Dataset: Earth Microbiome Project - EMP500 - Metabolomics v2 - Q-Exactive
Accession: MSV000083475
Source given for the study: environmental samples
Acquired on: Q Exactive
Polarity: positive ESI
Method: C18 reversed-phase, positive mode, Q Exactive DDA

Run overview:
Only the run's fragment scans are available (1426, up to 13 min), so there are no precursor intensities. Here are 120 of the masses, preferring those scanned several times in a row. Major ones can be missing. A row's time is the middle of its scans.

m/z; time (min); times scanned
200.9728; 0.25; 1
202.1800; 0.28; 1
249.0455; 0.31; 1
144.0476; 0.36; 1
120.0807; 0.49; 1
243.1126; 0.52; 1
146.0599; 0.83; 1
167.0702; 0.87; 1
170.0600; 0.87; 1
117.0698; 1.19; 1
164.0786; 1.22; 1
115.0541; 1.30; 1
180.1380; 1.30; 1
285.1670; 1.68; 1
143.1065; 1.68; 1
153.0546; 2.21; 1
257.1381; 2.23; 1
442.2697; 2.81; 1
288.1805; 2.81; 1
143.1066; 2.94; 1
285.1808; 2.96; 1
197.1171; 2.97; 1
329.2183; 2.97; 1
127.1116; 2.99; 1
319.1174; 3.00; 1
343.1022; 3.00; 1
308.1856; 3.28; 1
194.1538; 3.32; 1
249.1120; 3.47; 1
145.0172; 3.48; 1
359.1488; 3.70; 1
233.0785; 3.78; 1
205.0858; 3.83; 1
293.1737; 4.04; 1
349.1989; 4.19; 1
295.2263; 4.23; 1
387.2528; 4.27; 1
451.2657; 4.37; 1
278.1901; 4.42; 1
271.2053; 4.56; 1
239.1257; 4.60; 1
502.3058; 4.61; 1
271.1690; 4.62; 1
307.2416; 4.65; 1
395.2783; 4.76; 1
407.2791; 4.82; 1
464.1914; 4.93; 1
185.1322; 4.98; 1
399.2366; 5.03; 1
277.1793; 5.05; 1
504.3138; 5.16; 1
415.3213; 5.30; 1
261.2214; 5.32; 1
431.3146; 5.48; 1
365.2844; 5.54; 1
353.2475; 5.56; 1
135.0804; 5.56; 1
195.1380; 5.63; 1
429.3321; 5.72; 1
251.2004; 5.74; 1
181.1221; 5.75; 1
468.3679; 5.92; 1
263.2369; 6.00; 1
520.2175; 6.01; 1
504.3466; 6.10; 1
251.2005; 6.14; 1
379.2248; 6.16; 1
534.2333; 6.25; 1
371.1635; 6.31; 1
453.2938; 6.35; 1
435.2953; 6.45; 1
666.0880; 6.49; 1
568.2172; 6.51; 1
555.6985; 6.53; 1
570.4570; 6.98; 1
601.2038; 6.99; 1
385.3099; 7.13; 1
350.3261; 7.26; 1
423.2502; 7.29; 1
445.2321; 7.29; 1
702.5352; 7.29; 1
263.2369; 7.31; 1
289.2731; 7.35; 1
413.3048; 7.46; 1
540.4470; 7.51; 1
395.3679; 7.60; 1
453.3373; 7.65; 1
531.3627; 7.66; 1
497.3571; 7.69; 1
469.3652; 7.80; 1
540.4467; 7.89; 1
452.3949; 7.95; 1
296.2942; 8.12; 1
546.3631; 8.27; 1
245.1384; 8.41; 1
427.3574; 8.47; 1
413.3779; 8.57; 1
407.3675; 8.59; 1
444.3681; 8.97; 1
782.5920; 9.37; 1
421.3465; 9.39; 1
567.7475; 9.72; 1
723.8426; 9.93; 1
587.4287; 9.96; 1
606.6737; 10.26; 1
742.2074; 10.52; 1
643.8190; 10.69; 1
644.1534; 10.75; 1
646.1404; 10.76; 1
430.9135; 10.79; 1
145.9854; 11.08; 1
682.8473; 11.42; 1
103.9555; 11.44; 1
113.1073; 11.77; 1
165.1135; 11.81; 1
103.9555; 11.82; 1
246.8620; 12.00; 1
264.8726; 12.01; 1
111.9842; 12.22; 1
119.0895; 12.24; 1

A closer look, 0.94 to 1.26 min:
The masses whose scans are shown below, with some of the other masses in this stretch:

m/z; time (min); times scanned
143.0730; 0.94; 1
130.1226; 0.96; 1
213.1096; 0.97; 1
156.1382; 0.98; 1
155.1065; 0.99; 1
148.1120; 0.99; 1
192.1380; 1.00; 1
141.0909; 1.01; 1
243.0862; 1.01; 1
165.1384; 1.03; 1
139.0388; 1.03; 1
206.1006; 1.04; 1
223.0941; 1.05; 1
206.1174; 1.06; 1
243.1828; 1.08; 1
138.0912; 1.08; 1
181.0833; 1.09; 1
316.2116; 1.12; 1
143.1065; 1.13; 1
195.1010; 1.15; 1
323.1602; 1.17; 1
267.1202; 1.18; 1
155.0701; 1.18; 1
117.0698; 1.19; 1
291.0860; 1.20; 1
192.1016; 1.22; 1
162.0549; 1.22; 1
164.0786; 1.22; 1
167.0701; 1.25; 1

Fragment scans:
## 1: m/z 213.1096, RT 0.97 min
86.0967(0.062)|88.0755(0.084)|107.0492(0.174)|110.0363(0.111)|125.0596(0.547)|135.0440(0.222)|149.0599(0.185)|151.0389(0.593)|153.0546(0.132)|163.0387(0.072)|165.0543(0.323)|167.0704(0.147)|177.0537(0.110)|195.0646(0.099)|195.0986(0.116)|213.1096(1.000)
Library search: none. No confident formula. Neutral losses: H2O to 195.0986. Small ions: 167.0704 C9H11O3+, 153.0546 C8H9O3+, 88.0755 C4H10NO+.

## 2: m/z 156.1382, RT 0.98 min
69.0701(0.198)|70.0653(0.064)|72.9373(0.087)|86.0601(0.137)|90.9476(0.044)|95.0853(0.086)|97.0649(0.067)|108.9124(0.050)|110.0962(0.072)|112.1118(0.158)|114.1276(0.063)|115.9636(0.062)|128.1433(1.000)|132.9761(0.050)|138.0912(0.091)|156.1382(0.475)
The ion is C9H18NO+. Confidence 0.99.
Fragment ions: m/z 156.1382 precursor | m/z 128.1433 C8H18N+ (CO lost) | m/z 114.1276 C7H16N+ (C2H2O lost) | m/z 112.1118 C7H14N+ (C2H4O lost) | m/z 110.0962 C7H12N+ (C2H6O lost) | m/z 97.0649 C6H9O+ (C3H9N lost) | m/z 95.0853 C7H11+ (C2H7NO lost) | m/z 86.0601 C4H8NO+ (C5H10 lost) | m/z 70.0653 C4H8N+ (C5H10O lost) | m/z 69.0701 C5H9+ (C4H9NO lost)

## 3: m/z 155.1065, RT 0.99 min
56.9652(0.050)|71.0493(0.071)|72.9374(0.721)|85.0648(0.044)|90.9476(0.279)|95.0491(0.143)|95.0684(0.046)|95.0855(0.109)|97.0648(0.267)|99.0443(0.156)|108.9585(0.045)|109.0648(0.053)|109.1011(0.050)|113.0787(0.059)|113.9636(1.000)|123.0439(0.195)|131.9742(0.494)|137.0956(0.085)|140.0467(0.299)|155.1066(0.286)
Ion C9H15O2+, likely [M+H]+ of C9H14O2; structure open. Some main peaks are unassigned, so the spectrum may be mixed.

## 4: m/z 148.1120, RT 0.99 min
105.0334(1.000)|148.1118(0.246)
Best ion formula, uncertain: C10H14N+. May be an in-source fragment. Some main peaks are unassigned, so the spectrum may be mixed.

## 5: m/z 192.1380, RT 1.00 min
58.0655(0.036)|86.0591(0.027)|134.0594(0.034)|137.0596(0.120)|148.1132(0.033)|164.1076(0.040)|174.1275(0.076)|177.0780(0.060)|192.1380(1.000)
Ion C12H18NO+, likely [M+H]+ of C12H17NO; structure open. Confidence 0.86.
Possible structures for C12H17NO [M+H]+ (probability): Pentedrone, CCCC(NC)C(=O)c1ccccc1 (28%) | (2-ethyl-3,4-dihydro-1H-isoquinolin-6-yl)methanol, CCN1CCc2cc(CO)ccc2C1 (4%) | not listed (68%)
Fragment ions: m/z 192.1380 precursor | m/z 174.1275 C12H16N+ (H2O lost) | m/z 164.1076 C10H14NO+ (C2H4 lost) | m/z 134.0594 C8H8NO+ (C4H10 lost) | m/z 86.0591 C4H8NO+ | m/z 58.0655 C3H8N+

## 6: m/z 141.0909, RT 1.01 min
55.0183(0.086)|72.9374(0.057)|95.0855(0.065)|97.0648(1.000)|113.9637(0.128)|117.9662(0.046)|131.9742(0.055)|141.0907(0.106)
The ion is C8H13O2+. Confidence 1.00.
Possible structures for C8H12O2 [M+H]+ (probability): ethenyl hex-2-enoate, C=COC(=O)C=CCCC (23%) | 6-ethenoxyhex-1-en-3-one, C=COCCCC(=O)C=C (7%) | CCCC=CC(=O)CC=O (in silico) (5%) | 5-oxooct-6-enal, CC=CC(=O)CCCC=O (4%) | ethenyl 4-methylpent-2-enoate, C=COC(=O)C=CC(C)C (4%) | not listed (57%)
Fragment ions: m/z 141.0907 precursor | m/z 97.0648 C6H9O+ (C2H4O lost) | m/z 95.0855 C7H11+ (CH2O2 lost) | m/z 55.0183 C3H3O+ (C5H10O lost)

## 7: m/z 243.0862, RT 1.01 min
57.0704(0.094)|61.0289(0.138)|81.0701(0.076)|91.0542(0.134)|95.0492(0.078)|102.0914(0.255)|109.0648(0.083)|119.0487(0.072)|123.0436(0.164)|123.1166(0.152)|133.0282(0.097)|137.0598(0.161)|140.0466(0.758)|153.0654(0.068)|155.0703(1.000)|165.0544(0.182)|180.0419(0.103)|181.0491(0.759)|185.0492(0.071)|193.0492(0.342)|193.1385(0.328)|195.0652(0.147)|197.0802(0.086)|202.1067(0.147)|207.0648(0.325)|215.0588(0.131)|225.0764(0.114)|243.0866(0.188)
Ion C11H15O6+, likely [M+H]+ of C11H14O6; structure open. Confidence 0.96. Class: Organooxygen compounds.
Possible structures for C11H14O6 [M+H]+ (probability): 2,3-dihydroxy-1-(4-hydroxy-3,5-dimethoxyphenyl)propan-1-one, COc1cc(C(=O)C(O)CO)cc(OC)c1O (48%) | methyl 2-hydroxy-2-(4-hydroxy-3,5-dimethoxyphenyl)acetate, COC(=O)C(O)c1cc(OC)c(O)c(OC)c1 (4%) | not listed (48%)
Fragment ions: m/z 243.0866 precursor | m/z 225.0764 C11H13O5+ (H2O lost) | m/z 207.0648 C11H11O4+ (2 H2O lost) | m/z 197.0802 C10H13O4+ (CH2O2 lost) | m/z 195.0652 C10H11O4+ (CH4O2 lost) | m/z 193.0492 C10H9O4+ | m/z 181.0491 C9H9O4+ (C2H6O2 lost) | m/z 180.0419 C9H8O4+• | m/z 165.0544 C9H9O3+ (C2H6O3 lost) | m/z 155.0703 C8H11O3+ (C3H4O3 lost) | m/z 140.0466 C7H8O3+• | m/z 137.0598 C8H9O2+ | m/z 133.0282 C8H5O2+ | m/z 123.0436 C7H7O2+ | m/z 119.0487 C8H7O+ | m/z 109.0648 C7H9O+ | m/z 95.0492 C6H7O+ | m/z 91.0542 C7H7+ | m/z 81.0701 C6H9+ | m/z 61.0289 C2H5O2+ | m/z 57.0704 C4H9+

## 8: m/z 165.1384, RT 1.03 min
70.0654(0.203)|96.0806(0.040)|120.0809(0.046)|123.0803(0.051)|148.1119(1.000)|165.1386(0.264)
Ion C10H17N2+, likely [M+H]+ of C10H16N2; structure open. Confidence 0.72.
Fragment ions: m/z 165.1386 precursor | m/z 148.1119 C10H14N+ (NH3 lost) | m/z 120.0809 C8H10N+ (C2H7N lost) | m/z 96.0806 C6H10N+ (C4H7N lost) | m/z 70.0654 C4H8N+ (C6H9N lost)

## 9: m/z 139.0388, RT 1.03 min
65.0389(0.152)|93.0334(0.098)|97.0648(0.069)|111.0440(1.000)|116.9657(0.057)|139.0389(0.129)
Ion C7H7O3+, likely [M+H]+ of C7H6O3; structure open. Confidence 0.92.
Possible structures for C7H6O3 [M+H]+ (probability): 3,4-Dihydroxybenzaldehyde, O=Cc1ccc(O)c(O)c1 (18%) | 3,5-Dihydroxybenzaldehyde, O=Cc1cc(O)cc(O)c1 (7%) | 2,3-Dihydroxybenzaldehyde, O=Cc1cccc(O)c1O (5%) | 2,5-Dihydroxybenzaldehyde, O=Cc1cc(O)ccc1O (3%) | not listed (67%)
Fragment ions: m/z 139.0389 precursor | m/z 111.0440 C6H7O2+ (CO lost) | m/z 93.0334 C6H5O+ (CH2O2 lost) | m/z 65.0389 C5H5+ (C2H2O3 lost)

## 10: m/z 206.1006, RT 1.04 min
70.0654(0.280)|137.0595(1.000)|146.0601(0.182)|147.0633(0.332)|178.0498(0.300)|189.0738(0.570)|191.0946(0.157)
Likely Tryptophan, NC(Cc1c[nH]c2ccccc12)C(=O)O (C11H12N2O2, [M+H]+). Confidence 0.75. Class: Indoles and derivatives. What was isolated is the M+1 isotope of that ion.

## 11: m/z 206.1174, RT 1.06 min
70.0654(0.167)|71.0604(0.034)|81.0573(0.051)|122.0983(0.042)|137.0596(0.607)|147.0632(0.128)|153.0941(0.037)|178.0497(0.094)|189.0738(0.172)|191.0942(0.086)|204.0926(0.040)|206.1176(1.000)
The ion is C12H16NO2+. This scan alone may not settle the call. Confidence 0.98.
Fragment ions: m/z 206.1176 precursor | m/z 191.0942 C11H13NO2+• | m/z 137.0596 C8H9O2+ (C4H7N lost) | m/z 70.0654 C4H8N+

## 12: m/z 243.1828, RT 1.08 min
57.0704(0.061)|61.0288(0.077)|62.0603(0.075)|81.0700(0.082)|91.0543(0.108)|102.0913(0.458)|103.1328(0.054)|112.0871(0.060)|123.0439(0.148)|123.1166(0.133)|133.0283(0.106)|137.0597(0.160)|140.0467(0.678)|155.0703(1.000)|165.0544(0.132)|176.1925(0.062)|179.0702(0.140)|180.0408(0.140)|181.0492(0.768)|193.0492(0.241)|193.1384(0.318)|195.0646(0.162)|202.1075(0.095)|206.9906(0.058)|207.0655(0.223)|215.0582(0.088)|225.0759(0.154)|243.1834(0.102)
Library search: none. No confident formula. Small ions: 123.1166 C9H15+, 112.0871 C5H10N3+, 102.0913 C5H12NO+, 91.0543 C7H7+, 81.0700 C6H9+, 62.0603 C2H8NO+, 57.0704 C4H9+.

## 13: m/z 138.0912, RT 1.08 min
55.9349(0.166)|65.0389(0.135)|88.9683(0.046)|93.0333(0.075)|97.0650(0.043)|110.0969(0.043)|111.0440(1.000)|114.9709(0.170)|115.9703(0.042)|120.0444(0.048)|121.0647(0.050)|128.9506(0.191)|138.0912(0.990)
Best ion formula, uncertain: C8H12NO+. Some main peaks are unassigned, so the spectrum may be mixed.

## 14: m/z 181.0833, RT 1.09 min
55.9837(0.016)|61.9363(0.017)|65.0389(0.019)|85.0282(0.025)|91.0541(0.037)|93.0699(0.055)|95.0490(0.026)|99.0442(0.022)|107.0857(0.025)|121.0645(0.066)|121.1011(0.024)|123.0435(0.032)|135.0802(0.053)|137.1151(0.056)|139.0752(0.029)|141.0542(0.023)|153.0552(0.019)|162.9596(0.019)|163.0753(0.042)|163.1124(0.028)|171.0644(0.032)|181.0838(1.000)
Best ion formula, uncertain: C8H14NaO3+. This scan alone may not settle the call.

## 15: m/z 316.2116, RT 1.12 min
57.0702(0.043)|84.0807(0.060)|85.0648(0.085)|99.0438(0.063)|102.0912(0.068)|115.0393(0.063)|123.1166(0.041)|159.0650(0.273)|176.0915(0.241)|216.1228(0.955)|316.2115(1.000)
Tentatively COC(=O)CCC(=O)OCCN1C(C)(C)CC(O)CC1(C)C (C16H29NO5, [M+H]+). Confidence 0.66.
Possible structures for C16H29NO5 [M+H]+ (probability): COC(=O)CCC(=O)OCCN1C(C)(C)CC(O)CC1(C)C (66%) | C=C(CC(=O)OC)OOCCN1C(C)(C)CC(O)CC1(C)C (6%) | COC(=O)CCC(=O)OCCN1C(C)(C)CCC(O)C1(C)C (3%) | not listed (25%)
Fragment ions: m/z 316.2115 precursor | m/z 216.1228 C10H18NO4+ | m/z 176.0915 C7H14NO4+ | m/z 159.0650 C7H11O4+ | m/z 123.1166 C9H15+ | m/z 115.0393 C5H7O3+ | m/z 102.0912 C5H12NO+ | m/z 99.0438 C5H7O2+ | m/z 85.0648 C5H9O+ | m/z 84.0807 C5H10N+ | m/z 57.0702 C4H9+

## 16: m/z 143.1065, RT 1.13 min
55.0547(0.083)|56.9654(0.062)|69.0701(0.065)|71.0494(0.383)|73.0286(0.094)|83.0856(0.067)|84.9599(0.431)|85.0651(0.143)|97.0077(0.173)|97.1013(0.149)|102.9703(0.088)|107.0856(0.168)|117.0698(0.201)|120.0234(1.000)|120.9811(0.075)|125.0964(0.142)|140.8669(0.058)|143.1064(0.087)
The ion is C8H15O2+. Some main peaks are unassigned, so the spectrum may be mixed.

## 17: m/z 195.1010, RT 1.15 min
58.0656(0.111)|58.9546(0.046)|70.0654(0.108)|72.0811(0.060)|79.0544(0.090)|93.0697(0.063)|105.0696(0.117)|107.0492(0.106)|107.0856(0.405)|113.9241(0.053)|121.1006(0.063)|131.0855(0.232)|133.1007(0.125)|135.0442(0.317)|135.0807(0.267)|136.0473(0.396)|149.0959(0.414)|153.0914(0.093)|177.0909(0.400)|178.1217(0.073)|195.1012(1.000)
Ion C11H15O3+; neutral C11H14O3, RDBE 5; structure open.
Fragment ions: m/z 195.1012 precursor | m/z 177.0909 C11H13O2+ (H2O lost) | m/z 153.0914 C9H13O2+ (C2H2O lost) | m/z 149.0959 C10H13O+ (CH2O2 lost) | m/z 135.0807 C9H11O+ (C2H4O2 lost) | m/z 135.0442 C8H7O2+ (C3H8O lost) | m/z 133.1007 C10H13+ (CH2O3 lost) | m/z 131.0855 C10H11+ (CH2O2 + H2O lost) | m/z 121.1006 C9H13+ (C2H2O3 lost) | m/z 107.0856 C8H11+ (C3H4O3 lost) | m/z 107.0492 C7H7O+ (C4H8O2 lost) | m/z 105.0696 C8H9+ (C3H6O3 lost) | m/z 93.0697 C7H9+ | m/z 79.0544 C6H7+

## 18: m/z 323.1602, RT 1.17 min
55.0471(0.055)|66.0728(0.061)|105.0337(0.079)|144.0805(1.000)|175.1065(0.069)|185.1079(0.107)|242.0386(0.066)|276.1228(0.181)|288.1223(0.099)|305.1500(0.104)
Ion C16H23N2O5+, likely [M+H]+ of C16H22N2O5; structure open. Confidence 0.95.
Possible structures for C16H22N2O5 [M+H]+ (probability): OCC1OC(O)C(NCCc2c[nH]c3ccccc23)C(O)C1O (in silico) (7%) | NCCc1cn(C2OC(CO)C(O)C(O)C2O)c2ccccc12 (6%) | OCC1OC(NCCc2c[nH]c3ccccc23)C(O)C(O)C1O (in silico) (3%) | not listed (84%)
Fragment ions: m/z 305.1500 C16H21N2O4+ (H2O lost) | m/z 288.1223 C16H18NO4+ (H2O + NH3 lost) | m/z 276.1228 C15H18NO4+ (CH5NO lost) | m/z 185.1079 C12H13N2+ | m/z 144.0805 C10H10N+ | m/z 105.0337 C7H5O+

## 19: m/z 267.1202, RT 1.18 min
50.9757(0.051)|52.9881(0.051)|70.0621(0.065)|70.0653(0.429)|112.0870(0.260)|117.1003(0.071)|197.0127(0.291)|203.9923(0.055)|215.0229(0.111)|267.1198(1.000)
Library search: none. No confident formula. Small ions: 112.0870 C5H10N3+, 70.0653 C4H8N+.

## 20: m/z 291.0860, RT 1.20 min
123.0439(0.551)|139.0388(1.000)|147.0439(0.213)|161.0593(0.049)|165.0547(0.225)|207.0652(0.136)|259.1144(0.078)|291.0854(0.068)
epicatechin, C15H14O6, [M+H]+, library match (level 2). SMILES Oc1cc(O)c2c(c1)OC(c1ccc(O)c(O)c1)C(O)C2 Ambiguous: 3`,4,4`,5,7-Pentahydroxyflavan (Oc1cc(O)c2c(c1)OC(c1ccc(O)c(O)c1)CC2O) fits too. (Flavonoids).
Fragment ions: m/z 291.0854 precursor | m/z 207.0652 C11H11O4+ (C4H4O2 lost) | m/z 165.0547 C9H9O3+ | m/z 161.0593 C10H9O2+ | m/z 147.0439 C9H7O2+ | m/z 139.0388 C7H7O3+ | m/z 123.0439 C7H7O2+

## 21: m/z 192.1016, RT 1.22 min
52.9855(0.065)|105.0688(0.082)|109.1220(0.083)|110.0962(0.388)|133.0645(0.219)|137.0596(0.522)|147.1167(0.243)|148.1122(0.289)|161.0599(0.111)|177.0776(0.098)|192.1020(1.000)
The ion is C11H14NO2+. Confidence 0.99.
Fragment ions: m/z 192.1020 precursor | m/z 177.0776 C10H11NO2+• | m/z 161.0599 C10H9O2+ (CH5N lost) | m/z 148.1122 C10H14N+ (CO2 lost) | m/z 137.0596 C8H9O2+ (C3H5N lost) | m/z 133.0645 C9H9O+ (C2H5NO lost) | m/z 110.0962 C7H12N+ (C4H2O2 lost) | m/z 105.0688 C8H9+ (C3H5NO2 lost)

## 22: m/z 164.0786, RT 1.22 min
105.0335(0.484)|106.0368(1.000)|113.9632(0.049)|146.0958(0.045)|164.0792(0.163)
The ion is C10H11O2+. What was isolated is the M+1 isotope of that ion.

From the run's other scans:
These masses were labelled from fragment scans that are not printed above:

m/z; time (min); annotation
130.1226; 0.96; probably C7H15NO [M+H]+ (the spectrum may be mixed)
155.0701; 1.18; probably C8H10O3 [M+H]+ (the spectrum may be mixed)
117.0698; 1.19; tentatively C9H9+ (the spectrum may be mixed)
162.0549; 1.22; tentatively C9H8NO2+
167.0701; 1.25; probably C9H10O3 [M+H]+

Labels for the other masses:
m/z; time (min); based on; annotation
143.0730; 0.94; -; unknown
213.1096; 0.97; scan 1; unknown
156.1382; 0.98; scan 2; C9H18NO+
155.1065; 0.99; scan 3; probably C9H14O2 [M+H]+ (the spectrum may be mixed)
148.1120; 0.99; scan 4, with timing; probably [M+H-NH3]+ of the molecule that gives 165.1384 (C10H16N2)
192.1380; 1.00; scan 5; probably C12H17NO [M+H]+
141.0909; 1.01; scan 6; C8H13O2+
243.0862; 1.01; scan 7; probably C11H14O6 [M+H]+
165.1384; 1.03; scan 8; probably C10H16N2 [M+H]+
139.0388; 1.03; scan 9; probably C7H6O3 [M+H]+
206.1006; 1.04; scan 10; perhaps an isotope peak of C11H13N2O2+
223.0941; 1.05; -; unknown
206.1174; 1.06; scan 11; probably C12H16NO2+
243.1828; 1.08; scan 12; unknown
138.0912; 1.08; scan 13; tentatively C8H12NO+ (the spectrum may be mixed)
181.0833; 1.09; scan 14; tentatively C8H14NaO3+
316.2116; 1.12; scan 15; tentatively COC(=O)CCC(=O)OCCN1C(C)(C)CC(O)CC1(C)C, C16H29NO5 [M+H]+, usually a lab contaminant
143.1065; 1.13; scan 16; probably C8H15O2+ (the spectrum may be mixed)
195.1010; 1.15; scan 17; C11H15O3+
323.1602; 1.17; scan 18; probably C16H22N2O5 [M+H]+
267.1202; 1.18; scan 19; unknown
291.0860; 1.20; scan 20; putatively epicatechin or an isomer, C15H14O6 [M+H]+
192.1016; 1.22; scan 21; C11H14NO2+
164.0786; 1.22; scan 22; perhaps an isotope peak of C10H11O2+

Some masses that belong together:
- At 1.03 min, 2 masses probably come from one molecule, C10H16N2: 165.1384 [M+H]+ and 148.1120 [M+H-NH3]+.